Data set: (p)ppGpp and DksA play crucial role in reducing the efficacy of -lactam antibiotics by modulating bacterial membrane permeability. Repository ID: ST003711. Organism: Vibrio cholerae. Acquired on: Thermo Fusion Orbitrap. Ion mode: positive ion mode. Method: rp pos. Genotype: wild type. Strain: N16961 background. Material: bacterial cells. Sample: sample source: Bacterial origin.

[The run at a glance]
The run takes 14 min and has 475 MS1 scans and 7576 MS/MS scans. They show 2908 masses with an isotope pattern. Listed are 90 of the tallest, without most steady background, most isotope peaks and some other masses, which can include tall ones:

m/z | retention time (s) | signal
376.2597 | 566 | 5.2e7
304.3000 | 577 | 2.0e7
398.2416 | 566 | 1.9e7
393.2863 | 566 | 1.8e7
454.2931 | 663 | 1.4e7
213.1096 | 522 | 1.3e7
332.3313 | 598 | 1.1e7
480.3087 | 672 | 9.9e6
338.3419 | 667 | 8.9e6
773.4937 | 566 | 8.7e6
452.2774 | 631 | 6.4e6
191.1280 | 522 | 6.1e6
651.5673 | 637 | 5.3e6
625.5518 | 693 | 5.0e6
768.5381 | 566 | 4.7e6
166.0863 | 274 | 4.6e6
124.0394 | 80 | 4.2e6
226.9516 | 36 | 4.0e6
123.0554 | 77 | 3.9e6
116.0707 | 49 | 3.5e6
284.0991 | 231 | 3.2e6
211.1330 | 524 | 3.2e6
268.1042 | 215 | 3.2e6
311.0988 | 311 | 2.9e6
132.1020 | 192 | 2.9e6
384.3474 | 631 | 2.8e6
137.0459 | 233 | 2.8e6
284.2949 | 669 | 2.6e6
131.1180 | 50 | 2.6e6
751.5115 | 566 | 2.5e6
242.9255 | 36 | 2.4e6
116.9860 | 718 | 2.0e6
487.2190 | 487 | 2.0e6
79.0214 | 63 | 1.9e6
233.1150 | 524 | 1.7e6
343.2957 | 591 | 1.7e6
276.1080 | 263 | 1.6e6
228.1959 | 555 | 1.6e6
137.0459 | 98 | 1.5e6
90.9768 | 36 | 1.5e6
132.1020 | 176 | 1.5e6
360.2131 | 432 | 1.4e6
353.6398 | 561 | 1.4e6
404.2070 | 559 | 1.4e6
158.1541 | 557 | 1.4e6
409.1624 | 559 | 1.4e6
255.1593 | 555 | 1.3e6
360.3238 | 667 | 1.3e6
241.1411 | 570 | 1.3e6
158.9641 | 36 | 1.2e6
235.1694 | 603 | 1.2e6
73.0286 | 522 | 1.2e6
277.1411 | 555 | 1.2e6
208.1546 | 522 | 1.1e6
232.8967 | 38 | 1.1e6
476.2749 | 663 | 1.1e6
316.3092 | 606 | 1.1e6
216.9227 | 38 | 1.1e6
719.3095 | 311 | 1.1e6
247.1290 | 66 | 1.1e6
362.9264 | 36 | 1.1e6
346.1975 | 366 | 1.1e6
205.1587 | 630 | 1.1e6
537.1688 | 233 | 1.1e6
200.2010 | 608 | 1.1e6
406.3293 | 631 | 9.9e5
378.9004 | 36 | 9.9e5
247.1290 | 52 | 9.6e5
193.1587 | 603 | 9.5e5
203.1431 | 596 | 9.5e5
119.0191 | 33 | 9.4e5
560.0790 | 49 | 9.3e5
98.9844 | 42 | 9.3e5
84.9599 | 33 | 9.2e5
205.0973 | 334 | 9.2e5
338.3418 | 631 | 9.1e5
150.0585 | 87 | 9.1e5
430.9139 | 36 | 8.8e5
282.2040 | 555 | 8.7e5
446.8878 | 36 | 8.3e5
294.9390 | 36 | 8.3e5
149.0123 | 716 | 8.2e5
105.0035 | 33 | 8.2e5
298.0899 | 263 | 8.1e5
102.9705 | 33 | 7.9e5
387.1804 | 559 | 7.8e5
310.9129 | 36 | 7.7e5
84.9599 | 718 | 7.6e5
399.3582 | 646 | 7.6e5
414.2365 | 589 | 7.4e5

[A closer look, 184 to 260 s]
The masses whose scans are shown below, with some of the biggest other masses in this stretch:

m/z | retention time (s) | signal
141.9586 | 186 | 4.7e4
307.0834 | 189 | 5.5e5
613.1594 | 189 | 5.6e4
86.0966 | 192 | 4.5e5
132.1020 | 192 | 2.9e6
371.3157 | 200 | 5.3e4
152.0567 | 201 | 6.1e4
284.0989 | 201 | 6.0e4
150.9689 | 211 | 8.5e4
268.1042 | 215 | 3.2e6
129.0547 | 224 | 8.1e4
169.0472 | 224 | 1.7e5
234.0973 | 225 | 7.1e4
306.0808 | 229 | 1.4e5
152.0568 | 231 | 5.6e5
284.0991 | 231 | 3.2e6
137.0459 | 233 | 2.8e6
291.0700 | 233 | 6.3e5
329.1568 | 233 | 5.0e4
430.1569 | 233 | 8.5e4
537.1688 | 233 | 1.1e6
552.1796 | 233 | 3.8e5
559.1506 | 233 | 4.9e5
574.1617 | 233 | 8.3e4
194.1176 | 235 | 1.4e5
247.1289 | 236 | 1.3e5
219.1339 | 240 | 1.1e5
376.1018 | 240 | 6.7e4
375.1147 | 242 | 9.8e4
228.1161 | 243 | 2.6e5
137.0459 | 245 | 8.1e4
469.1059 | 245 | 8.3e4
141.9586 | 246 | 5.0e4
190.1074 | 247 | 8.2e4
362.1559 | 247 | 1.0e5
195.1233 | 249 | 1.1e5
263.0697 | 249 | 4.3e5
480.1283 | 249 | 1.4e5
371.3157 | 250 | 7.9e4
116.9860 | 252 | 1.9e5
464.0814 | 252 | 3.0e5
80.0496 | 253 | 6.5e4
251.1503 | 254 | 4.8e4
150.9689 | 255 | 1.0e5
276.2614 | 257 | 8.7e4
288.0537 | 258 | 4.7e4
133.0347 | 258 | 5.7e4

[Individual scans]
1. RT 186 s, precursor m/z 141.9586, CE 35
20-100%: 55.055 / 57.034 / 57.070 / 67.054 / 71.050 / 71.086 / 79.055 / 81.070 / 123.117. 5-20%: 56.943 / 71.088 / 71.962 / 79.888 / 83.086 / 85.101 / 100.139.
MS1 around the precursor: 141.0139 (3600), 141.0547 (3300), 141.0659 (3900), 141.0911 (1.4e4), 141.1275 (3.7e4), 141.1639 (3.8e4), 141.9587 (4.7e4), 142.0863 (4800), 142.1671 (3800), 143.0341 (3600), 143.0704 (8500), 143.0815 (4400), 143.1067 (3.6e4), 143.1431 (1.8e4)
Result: No formula scored well. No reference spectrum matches.

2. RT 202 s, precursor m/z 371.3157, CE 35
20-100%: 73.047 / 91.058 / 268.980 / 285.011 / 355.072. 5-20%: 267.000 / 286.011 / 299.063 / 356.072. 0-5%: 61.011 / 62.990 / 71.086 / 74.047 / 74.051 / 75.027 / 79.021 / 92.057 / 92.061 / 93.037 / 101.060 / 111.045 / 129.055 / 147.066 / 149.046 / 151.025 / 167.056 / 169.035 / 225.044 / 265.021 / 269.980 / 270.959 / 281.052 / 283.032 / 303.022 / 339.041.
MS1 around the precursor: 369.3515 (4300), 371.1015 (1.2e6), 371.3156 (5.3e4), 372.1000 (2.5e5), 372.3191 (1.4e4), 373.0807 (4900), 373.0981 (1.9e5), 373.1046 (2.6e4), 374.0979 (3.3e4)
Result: Best ion formula, uncertain: C22H43O4+. The call may need more than this one scan. Much of the strong signal is not assigned to this ion. The spectrum may be mixed.

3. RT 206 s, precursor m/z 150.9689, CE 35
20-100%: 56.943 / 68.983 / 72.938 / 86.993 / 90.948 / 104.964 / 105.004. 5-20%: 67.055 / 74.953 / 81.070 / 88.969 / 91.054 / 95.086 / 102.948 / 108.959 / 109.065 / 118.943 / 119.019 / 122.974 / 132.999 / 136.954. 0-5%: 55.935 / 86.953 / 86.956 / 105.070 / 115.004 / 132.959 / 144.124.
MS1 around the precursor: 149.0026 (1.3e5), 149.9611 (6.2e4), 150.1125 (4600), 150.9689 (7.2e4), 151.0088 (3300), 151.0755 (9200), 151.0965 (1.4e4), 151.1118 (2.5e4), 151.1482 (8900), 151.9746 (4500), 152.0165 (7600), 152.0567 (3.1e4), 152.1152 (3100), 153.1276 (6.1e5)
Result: Reads as iron adduct ion (FeC2H7O4+).

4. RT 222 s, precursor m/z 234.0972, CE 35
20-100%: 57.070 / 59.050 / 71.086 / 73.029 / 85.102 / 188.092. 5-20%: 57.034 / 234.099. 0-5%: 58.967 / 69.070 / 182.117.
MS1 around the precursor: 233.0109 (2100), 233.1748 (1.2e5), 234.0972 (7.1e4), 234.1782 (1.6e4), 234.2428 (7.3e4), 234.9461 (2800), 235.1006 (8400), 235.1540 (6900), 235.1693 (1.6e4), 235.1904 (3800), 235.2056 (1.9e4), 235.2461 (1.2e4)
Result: Best ion formula, uncertain: C9H16NO6+. The spectrum may be mixed.
Peak formulas, by exact mass:
- 234.099 precursor
- 188.092 C8H14NO4+ (CH2O2 lost)
- 85.102 C6H13+
- 73.029 C3H5O2+
- 71.086 C5H11+
- 59.050 C3H7O+
- 57.070 C4H9+
- 57.034 C3H5O+

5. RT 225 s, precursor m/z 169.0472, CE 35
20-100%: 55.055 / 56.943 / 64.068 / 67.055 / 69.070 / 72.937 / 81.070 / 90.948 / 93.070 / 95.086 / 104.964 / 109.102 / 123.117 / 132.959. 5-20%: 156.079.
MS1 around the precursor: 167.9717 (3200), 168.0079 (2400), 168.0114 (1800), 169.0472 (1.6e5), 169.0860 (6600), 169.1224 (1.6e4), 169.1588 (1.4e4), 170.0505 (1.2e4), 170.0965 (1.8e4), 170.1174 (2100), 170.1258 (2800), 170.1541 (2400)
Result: C6H10NaO4+; most likely C6H10O4 as [M+Na]+. No structure assigned. Much of the strong signal is not assigned to this ion.

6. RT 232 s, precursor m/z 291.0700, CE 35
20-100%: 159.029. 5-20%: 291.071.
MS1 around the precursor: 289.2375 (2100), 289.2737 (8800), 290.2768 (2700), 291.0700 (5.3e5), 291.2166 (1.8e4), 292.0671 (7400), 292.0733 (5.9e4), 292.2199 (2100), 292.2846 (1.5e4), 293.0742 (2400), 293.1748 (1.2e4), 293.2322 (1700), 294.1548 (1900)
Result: [M+Na]+ of C10H12N4O5, probably Inosine, O=c1nc[nH]c2c1ncn2C1OC(CO)C(O)C1O. A better scan would help confirm this.
Possible structures for C10H12N4O5 [M+Na]+ (probability):
- Inosine, O=c1nc[nH]c2c1ncn2C1OC(CO)C(O)C1O (0.73)
- O=C1N=CN=C2C1C=NN2C1OC(CO)C(O)C1O (0.05)
- something else (0.22)
Peak formulas, by exact mass:
- 291.071 precursor
- 159.029 C5H4N4NaO+

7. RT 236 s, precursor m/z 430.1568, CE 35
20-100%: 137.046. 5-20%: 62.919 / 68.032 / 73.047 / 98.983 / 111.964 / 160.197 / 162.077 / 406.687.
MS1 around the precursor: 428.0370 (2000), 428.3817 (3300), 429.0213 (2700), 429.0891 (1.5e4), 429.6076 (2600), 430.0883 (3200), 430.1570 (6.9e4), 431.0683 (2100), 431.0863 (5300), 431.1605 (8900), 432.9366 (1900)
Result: Small ions: 162.077 C6H12NO4+, 137.046 C5H5N4O+. Candidate ion formulas, none certain: C16H24N5O9+ 0.14. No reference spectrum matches.

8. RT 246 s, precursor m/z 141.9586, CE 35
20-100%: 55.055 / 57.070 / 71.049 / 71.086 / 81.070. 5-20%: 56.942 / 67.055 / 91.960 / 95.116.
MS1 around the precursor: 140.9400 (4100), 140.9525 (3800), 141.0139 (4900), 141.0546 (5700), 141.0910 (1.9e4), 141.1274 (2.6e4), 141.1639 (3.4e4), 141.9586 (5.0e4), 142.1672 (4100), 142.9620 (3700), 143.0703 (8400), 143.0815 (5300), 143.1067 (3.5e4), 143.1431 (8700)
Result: No formula scored well. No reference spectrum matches.

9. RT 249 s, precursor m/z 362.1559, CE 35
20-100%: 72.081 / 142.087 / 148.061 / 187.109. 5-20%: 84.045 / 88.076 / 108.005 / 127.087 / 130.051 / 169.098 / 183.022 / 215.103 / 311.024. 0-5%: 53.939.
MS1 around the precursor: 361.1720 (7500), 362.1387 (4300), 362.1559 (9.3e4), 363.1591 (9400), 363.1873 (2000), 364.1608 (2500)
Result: Tentatively Asp-Val-Glu, CC(C)C(NC(=O)C(N)CC(=O)O)C(=O)NC(CCC(=O)O)C(=O)O or a related isomer (C14H23N3O8, [M+H]+).
Possible structures for C14H23N3O8 [M+H]+ (probability):
- Asp-Val-Glu, CC(C)C(NC(=O)C(N)CC(=O)O)C(=O)NC(CCC(=O)O)C(=O)O (0.42)
- Val-Asp-Glu, CC(C)C(N)C(=O)NC(CC(=O)O)C(=O)NC(CCC(=O)O)C(=O)O (0.07)
- something else (0.51)
Peak formulas, by exact mass:
- 215.103 C9H15N2O4+
- 187.109 C8H15N2O3+
- 169.098 C8H13N2O2+
- 148.061 C5H10NO4+
- 142.087 C7H12NO2+
- 130.051 C5H8NO3+
- 127.087 C6H11N2O+
- 88.076 C4H10NO+
- 84.045 C4H6NO+
- 72.081 C4H10N+

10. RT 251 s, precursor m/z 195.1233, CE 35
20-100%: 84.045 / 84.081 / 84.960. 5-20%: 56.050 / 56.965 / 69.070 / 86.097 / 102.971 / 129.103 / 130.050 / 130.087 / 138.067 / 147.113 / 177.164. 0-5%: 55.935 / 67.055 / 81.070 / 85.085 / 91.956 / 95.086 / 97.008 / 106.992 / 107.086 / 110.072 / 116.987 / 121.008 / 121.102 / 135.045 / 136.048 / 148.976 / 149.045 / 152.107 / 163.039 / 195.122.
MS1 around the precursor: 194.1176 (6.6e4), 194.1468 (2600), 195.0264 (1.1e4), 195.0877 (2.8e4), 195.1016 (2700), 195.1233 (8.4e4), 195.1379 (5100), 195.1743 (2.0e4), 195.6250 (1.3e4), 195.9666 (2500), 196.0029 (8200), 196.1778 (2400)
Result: Small ions: 147.113 C6H15N2O2+, 138.067 C6H8N3O+, 130.087 C6H12NO2+, 129.103 C6H13N2O+, 86.097 C5H12N+, 84.081 C5H10N+, 84.045 C4H6NO+, 56.050 C3H6N+. Often a marker: 84.081 (lysine or pipecolate immonium), 84.045 (glutamate or glutamine fragment); isomers are possible. No formula scored well. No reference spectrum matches. The spectrum may be mixed.

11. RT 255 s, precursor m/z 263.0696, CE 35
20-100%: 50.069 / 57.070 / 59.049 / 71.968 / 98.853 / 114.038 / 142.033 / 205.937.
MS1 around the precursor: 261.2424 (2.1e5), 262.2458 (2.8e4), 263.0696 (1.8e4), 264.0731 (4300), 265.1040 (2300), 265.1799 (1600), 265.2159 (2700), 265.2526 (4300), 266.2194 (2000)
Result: Composition C9H15N2O5S+; not identified further. A better scan would help confirm this.
Possible structures for C9H16N2O6S [M+H-H2O]+ (probability):
- O=C(O)CCC(O)NC(CS)C(=O)NCC(=O)O (in silico) (0.14)
- something else (0.86)
Peak formulas, by exact mass:
- 142.033 C6H8NOS+
- 114.038 C5H8NS+
- 59.049 C3H7O+
- 57.070 C4H9+

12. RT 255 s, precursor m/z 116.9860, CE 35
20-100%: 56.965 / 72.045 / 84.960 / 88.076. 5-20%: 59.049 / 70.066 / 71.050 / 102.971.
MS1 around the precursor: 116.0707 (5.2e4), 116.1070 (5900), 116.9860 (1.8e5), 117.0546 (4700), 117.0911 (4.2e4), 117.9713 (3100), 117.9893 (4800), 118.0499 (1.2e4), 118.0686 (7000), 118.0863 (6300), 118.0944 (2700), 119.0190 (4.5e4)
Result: Likely inorganic or metal-containing ion. A better scan would help confirm this.

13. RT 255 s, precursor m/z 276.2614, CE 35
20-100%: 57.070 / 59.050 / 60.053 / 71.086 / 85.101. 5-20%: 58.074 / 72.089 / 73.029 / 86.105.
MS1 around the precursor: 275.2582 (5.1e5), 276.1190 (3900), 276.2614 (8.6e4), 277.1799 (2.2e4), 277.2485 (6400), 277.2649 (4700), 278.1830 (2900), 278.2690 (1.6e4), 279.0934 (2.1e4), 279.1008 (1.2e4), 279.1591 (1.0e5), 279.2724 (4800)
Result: C16H35O3+; most likely C16H34O3 as [M+H]+. No structure assigned. The selected precursor is its M+1 isotope peak.

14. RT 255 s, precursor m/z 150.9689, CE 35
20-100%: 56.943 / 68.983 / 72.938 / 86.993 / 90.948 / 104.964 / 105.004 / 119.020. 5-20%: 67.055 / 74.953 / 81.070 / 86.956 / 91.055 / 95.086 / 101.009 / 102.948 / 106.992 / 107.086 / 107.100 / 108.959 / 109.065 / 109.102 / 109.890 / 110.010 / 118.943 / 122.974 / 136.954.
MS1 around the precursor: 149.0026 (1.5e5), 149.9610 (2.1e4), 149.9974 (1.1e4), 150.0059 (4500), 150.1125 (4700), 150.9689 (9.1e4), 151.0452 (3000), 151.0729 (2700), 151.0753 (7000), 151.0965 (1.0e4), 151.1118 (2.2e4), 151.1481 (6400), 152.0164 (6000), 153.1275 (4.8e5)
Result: Reads as iron adduct ion (FeC2H7O4+).

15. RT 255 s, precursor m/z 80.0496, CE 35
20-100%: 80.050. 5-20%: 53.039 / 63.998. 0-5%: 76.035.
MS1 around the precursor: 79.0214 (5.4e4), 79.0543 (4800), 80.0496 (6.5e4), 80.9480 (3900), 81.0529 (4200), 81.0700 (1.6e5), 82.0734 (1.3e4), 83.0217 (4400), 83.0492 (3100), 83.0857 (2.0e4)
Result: Composition C5H6N+; not identified further.

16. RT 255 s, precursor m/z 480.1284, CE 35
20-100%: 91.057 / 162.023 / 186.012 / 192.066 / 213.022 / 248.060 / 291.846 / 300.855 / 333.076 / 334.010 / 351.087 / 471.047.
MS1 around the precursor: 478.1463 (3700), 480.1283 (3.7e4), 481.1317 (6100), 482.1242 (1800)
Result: C17H26N3O11S+; most likely C17H25N3O11S as [M+H]+. No structure assigned. A better scan would help confirm this.
Peak formulas, by exact mass:
- 351.087 C12H19N2O8S+
- 333.076 C12H17N2O7S+
- 248.060 C9H14NO5S+
- 213.022 C9H9O4S+
- 192.066 C10H10NO3+
- 162.023 C5H8NO3S+
- 91.057 C4H11S+

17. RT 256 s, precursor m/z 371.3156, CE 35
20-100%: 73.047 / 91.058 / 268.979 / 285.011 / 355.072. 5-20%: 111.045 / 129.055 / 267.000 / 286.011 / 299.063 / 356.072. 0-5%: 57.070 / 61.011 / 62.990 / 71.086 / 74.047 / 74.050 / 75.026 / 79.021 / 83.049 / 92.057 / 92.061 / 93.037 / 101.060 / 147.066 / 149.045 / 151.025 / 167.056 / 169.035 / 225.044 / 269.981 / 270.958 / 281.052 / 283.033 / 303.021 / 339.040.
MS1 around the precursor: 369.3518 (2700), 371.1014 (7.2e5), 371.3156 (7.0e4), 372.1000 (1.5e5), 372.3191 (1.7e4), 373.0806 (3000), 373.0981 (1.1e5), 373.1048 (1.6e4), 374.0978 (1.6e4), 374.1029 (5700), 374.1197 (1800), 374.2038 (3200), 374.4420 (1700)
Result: Composition C22H43O4+; not identified further. Much of the strong signal is not assigned to this ion. The spectrum may be mixed.

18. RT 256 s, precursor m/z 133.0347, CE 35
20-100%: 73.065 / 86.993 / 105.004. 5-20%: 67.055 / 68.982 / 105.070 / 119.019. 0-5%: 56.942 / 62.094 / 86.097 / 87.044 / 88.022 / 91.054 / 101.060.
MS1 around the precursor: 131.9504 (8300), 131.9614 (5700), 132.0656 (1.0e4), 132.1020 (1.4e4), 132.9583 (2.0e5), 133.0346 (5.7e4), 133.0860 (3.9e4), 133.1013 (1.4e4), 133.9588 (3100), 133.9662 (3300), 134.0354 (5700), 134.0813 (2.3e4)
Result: Reads as magnesium adduct ion (MgC3H9O4+). The spectrum may be mixed.

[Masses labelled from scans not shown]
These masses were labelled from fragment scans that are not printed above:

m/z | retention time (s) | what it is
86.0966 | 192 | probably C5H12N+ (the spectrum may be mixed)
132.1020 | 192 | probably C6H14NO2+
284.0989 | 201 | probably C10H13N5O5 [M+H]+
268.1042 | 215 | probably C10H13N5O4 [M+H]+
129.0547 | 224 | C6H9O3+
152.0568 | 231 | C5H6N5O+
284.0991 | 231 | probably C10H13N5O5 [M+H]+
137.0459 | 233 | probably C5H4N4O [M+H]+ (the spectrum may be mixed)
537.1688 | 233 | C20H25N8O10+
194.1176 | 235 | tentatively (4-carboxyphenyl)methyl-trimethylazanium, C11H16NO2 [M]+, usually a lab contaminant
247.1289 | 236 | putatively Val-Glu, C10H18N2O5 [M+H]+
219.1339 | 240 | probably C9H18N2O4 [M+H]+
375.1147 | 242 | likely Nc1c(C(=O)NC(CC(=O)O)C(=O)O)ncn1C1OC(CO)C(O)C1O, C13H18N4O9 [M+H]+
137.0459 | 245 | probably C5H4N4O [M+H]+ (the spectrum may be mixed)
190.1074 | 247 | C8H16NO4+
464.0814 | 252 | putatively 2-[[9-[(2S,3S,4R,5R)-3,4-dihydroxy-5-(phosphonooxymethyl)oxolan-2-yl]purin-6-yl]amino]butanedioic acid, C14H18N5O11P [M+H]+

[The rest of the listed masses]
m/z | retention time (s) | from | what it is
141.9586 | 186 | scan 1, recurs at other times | unknown (perhaps background, or a peak's tail)
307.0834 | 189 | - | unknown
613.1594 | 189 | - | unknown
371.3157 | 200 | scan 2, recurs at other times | tentatively C22H43O4+ (the spectrum may be mixed) (perhaps background, or a peak's tail)
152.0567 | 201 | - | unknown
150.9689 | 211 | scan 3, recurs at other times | probably an iron adduct ion (perhaps background, or a peak's tail)
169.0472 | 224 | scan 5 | probably C6H10O4 [M+Na]+ (the spectrum may be mixed)
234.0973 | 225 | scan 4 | tentatively C9H16NO6+ (the spectrum may be mixed)
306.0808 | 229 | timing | probably [M+Na]+ of the molecule that gives 284.0991 (C10H13N5O5)
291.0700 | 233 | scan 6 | likely Inosine, C10H12N4O5 [M+Na]+
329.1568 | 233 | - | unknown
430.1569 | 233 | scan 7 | unknown
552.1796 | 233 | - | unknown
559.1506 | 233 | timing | probably [2M+Na]+ of the molecule that gives 291.0700 (likely Inosine)
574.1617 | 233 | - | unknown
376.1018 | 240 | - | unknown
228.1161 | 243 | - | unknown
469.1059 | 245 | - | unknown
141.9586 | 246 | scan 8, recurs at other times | unknown (perhaps background, or a peak's tail)
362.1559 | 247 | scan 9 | tentatively Asp-Val-Glu or an isomer, C14H23N3O8 [M+H]+
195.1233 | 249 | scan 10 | unknown
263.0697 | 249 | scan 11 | probably C9H15N2O5S+
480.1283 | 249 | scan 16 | probably C17H25N3O11S [M+H]+
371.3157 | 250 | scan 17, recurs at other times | probably C22H43O4+ (the spectrum may be mixed) (perhaps background, or a peak's tail)
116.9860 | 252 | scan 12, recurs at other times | probably an inorganic or metal-containing ion (perhaps background, or a peak's tail)
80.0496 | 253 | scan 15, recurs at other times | probably C5H6N+ (perhaps background, or a peak's tail)
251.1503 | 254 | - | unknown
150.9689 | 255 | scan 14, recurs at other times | probably an iron adduct ion (perhaps background, or a peak's tail)
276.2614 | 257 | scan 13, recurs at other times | perhaps an isotope peak of C16H35O3+ (perhaps background, or a peak's tail)
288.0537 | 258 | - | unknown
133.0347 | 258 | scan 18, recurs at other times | probably a magnesium adduct ion (perhaps background, or a peak's tail)

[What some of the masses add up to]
- At 231 s, 2 masses probably come from one molecule, C10H13N5O5: 284.0991 [M+H]+ and 306.0808 [M+Na]+.
- At 233 s, 2 masses probably come from one molecule, likely Inosine (C10H12N4O5): 291.0700 [M+Na]+ and 559.1506 [2M+Na]+.